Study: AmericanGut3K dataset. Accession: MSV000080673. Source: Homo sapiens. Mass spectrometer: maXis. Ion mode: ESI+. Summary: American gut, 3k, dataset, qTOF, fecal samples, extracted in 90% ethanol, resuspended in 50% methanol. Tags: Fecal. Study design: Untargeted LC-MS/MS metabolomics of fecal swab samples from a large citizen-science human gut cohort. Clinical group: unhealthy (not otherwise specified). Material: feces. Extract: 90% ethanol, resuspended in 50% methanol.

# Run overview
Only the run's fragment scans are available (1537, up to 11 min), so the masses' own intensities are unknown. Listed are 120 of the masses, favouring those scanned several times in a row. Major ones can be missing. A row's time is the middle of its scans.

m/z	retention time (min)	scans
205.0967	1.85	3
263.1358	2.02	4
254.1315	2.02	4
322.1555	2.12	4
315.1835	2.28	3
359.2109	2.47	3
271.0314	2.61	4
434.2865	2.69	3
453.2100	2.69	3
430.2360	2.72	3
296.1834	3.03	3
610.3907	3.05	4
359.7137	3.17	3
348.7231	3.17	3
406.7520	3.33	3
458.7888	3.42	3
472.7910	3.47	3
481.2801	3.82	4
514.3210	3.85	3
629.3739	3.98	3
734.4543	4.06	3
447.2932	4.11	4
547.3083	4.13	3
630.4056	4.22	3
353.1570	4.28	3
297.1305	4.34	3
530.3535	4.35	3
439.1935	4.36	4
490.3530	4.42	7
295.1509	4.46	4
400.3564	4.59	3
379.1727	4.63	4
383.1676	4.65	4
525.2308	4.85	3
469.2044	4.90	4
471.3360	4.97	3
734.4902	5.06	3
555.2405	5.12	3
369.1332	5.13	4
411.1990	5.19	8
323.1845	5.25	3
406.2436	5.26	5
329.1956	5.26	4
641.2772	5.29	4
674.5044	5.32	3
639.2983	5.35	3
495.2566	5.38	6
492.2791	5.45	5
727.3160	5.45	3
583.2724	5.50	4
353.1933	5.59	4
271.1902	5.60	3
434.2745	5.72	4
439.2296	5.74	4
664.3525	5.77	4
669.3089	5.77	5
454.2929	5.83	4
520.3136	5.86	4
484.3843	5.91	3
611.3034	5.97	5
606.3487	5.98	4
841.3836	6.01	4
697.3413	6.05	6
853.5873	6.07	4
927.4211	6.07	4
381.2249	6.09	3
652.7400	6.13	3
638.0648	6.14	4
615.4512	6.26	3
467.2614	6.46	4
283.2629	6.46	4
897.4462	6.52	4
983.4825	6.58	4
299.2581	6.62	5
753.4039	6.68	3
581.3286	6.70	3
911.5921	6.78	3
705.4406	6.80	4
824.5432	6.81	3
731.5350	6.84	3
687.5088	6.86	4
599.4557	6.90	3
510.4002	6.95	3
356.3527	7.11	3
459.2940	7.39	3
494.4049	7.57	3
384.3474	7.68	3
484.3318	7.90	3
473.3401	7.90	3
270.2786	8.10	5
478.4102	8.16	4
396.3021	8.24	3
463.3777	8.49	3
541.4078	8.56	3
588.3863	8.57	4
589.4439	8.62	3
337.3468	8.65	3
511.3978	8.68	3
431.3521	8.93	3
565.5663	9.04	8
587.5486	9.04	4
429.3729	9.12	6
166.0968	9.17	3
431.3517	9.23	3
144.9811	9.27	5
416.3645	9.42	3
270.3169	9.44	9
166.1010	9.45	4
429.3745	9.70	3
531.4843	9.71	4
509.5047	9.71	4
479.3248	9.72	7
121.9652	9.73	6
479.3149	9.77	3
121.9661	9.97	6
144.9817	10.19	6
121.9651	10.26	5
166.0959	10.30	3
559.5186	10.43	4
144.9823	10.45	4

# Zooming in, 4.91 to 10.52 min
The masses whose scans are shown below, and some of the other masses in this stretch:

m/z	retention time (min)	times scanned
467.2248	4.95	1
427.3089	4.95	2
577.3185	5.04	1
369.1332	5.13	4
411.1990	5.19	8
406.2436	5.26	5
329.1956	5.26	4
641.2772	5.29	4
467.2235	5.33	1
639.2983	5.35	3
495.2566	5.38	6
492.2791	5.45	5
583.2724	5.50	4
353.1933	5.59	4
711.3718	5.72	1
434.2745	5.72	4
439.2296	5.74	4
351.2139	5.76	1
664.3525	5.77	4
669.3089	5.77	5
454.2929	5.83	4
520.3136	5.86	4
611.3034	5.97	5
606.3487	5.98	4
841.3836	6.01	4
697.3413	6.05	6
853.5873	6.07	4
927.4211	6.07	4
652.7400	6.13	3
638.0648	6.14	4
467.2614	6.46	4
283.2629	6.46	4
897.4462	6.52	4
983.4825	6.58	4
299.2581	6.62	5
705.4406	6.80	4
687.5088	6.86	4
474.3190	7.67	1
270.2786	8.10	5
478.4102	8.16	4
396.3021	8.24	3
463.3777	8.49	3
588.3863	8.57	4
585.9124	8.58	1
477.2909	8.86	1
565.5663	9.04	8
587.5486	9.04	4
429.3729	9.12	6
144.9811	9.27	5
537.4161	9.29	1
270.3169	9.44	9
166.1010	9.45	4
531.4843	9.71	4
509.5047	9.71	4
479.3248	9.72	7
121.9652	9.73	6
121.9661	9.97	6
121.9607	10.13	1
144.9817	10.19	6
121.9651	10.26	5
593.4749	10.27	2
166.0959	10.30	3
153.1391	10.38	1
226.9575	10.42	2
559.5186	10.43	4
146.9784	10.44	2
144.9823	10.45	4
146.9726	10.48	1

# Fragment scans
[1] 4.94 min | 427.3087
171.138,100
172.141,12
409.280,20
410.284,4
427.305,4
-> Candidate ion formulas, none certain: C22H43N4O2S+ 0.10. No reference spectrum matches.

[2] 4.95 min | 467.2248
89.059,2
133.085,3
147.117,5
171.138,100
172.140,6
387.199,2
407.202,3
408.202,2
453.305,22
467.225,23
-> Best ion formula, uncertain: C22H36NaO9+. A better scan would help confirm this. Confidence 0.69.
Fragment ions: 147.117: C11H15+ | 171.138: C10H19O2+ | 467.225: precursor

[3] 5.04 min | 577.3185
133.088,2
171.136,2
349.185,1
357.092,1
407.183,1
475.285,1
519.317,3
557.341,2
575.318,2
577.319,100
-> Best ion formula, uncertain: C26H50NaO12+. This ion alone may not settle the call.

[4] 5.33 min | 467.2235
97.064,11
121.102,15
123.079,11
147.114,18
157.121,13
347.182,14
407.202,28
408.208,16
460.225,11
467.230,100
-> Losses from the precursor: C2H4O2 to 407.202. Formula: undetermined. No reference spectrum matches.

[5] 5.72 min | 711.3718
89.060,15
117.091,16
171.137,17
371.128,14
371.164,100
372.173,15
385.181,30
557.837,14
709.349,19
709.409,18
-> Fragments with one fitting formula: 117.091 C6H13O2+, 89.060 C4H9O2+. Formula: undetermined. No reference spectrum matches.

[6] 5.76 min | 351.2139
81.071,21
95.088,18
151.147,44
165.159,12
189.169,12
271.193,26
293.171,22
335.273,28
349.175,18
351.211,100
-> Best ion formula, uncertain: C18H32NaO5+. This spectrum alone may not be enough to confirm it.

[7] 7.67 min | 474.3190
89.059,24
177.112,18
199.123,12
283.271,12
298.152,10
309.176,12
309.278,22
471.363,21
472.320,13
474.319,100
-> Fragments with one fitting formula: 89.059 C4H9O2+. Often a marker: 89.059 (polyethylene glycol unit); isomers are possible. Formula: undetermined. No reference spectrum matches.

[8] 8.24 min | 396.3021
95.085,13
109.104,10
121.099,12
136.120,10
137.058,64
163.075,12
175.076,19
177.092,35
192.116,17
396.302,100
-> Fragments with one fitting formula: 95.085 C7H11+. Formula: undetermined. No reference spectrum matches.

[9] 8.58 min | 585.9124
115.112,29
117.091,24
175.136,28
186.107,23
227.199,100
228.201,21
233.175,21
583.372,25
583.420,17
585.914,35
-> Fragments with one fitting formula: 115.112 C7H15O+. Formula: undetermined. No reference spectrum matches.

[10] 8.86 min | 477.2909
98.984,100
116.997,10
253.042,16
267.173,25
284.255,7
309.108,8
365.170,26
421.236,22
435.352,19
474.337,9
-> Formula: undetermined. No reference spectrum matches.

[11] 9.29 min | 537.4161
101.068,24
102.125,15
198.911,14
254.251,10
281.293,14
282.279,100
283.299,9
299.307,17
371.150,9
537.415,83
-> Best ion formula, uncertain: C30H58NaO6+. This ion alone may not settle the call. Some main peaks are unassigned, so the spectrum may be mixed.

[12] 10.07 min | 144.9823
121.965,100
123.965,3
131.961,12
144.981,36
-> Reads as inorganic or metal-containing ion. Confidence 0.80.

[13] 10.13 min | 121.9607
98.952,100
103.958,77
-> Reads as inorganic or metal-containing ion. A better scan would help confirm this. Confidence 0.59.

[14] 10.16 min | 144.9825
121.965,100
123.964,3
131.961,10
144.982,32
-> Reads as inorganic or metal-containing ion. Confidence 0.80.

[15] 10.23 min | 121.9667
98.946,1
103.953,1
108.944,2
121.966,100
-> Reads as inorganic or metal-containing ion. Confidence 0.80.

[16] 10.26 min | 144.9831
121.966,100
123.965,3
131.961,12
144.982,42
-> Best ion formula, uncertain: C5H2N2NaS+. This spectrum alone may not be enough to confirm it. Some main peaks are unassigned, so the spectrum may be mixed.

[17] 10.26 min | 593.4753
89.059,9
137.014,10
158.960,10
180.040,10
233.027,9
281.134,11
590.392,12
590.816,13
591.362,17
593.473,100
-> Best ion formula, uncertain: C36H65O6+. A better scan would help confirm this.

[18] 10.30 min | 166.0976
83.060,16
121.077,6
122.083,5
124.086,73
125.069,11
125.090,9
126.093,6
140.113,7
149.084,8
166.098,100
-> Ion C8H12N3O+, likely [M+H]+ of C8H11N3O; structure open. Confidence 0.88. Likely class: Organonitrogen compounds. A better scan would help confirm this.
Fragment ions: 83.060: C4H7N2+ loss of C4H5NO | 124.086: C6H10N3+ loss of C2H2O | 166.098: precursor

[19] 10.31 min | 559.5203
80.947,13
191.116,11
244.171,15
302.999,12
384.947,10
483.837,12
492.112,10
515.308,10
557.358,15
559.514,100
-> Best ion formula, uncertain: C34H68N2NaO2+. This ion alone may not settle the call.

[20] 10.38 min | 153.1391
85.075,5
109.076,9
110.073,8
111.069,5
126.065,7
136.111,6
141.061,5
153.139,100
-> Best ion formula, uncertain: C9H17N2+.

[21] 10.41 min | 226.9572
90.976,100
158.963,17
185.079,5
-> Reads as inorganic or metal-containing ion. A better scan would help confirm this. Confidence 0.69.

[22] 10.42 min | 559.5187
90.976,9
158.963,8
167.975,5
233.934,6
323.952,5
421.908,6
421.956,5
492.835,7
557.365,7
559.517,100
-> Best ion formula, uncertain: C34H68N2NaO2+. This ion alone may not settle the call.

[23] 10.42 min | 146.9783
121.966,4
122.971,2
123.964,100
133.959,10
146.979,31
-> Reads as inorganic or metal-containing ion. Confidence 0.80.

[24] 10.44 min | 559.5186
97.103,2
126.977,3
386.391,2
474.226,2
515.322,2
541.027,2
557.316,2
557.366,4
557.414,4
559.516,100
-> Best ion formula, uncertain: C34H68N2NaO2+. This ion alone may not settle the call.

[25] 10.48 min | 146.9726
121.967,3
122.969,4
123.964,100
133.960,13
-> Reads as inorganic or metal-containing ion. Confidence 0.80.

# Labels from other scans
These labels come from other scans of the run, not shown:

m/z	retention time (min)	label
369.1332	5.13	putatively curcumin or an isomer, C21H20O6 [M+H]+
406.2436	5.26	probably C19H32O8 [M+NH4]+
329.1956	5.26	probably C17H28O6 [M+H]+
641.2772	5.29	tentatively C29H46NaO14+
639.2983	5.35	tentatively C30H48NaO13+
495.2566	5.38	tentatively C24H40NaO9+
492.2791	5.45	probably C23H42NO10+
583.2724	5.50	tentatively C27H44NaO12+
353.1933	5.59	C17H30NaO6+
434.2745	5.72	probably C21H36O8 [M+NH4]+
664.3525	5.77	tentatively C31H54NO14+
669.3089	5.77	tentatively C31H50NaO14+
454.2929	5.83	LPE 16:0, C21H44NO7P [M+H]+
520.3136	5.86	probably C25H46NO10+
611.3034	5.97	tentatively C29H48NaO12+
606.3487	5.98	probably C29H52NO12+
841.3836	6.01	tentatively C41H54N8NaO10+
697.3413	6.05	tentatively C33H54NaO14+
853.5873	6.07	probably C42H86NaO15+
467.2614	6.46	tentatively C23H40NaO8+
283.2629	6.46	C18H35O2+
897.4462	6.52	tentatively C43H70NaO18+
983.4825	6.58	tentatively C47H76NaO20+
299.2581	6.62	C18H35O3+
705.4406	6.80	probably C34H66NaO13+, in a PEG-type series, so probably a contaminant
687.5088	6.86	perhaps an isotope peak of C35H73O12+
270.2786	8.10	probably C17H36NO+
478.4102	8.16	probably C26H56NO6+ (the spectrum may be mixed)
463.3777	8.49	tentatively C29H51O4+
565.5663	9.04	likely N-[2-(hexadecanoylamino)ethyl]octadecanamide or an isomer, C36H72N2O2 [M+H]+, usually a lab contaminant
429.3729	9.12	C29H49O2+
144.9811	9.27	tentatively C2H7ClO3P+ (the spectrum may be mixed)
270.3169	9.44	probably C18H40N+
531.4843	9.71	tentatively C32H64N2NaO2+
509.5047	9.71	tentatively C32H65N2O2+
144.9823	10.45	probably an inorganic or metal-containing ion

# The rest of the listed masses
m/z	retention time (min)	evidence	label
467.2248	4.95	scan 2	tentatively C22H36NaO9+
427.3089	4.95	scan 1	unassigned
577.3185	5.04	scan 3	tentatively C26H50NaO12+
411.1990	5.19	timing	probably [M+Na]+ of the molecule that gives 406.2436 (C19H32O8)
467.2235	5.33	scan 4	unassigned
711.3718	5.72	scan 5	unassigned
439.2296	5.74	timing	probably [M+Na]+ of the molecule that gives 434.2745 (C21H36O8)
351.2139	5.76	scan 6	tentatively C18H32NaO5+
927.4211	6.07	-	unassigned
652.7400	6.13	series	likely a PEG-type polymer or detergent, one of a series 44.026 Da apart in neutral mass
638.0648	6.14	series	likely a PEG-type polymer or detergent, one of a series 44.026 Da apart in neutral mass
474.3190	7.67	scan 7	unassigned
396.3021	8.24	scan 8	unassigned
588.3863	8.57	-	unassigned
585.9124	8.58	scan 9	unassigned
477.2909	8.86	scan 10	unassigned
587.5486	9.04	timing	probably [M+Na]+ of the molecule that gives 565.5663 (likely N-[2-(hexadecanoylamino)ethyl]octadecanamide or an isomer), usually a lab contaminant
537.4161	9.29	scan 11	tentatively C30H58NaO6+ (the spectrum may be mixed)
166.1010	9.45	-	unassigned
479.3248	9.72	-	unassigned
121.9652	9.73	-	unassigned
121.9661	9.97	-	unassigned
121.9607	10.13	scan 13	probably an inorganic or metal-containing ion
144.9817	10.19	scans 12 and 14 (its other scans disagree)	probably an inorganic or metal-containing ion
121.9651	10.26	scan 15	probably an inorganic or metal-containing ion
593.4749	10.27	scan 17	tentatively C36H65O6+
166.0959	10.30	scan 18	probably C8H11N3O [M+H]+
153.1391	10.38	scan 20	tentatively C9H17N2+
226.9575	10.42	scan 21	probably an inorganic or metal-containing ion
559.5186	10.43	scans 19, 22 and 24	tentatively C34H68N2NaO2+
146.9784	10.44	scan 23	probably an inorganic or metal-containing ion
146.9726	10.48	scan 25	probably an inorganic or metal-containing ion

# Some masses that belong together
- At 5.26 min, 2 masses probably come from one molecule, C19H32O8: 406.2436 [M+NH4]+ and 411.1990 [M+Na]+.
- At 5.72 min, 2 masses probably come from one molecule, C21H36O8: 434.2745 [M+NH4]+ and 439.2296 [M+Na]+.
- At 9.04 min, 2 masses probably come from one molecule, likely N-[2-(hexadecanoylamino)ethyl]octadecanamide or an isomer (C36H72N2O2), usually a lab contaminant: 565.5663 [M+H]+ and 587.5486 [M+Na]+.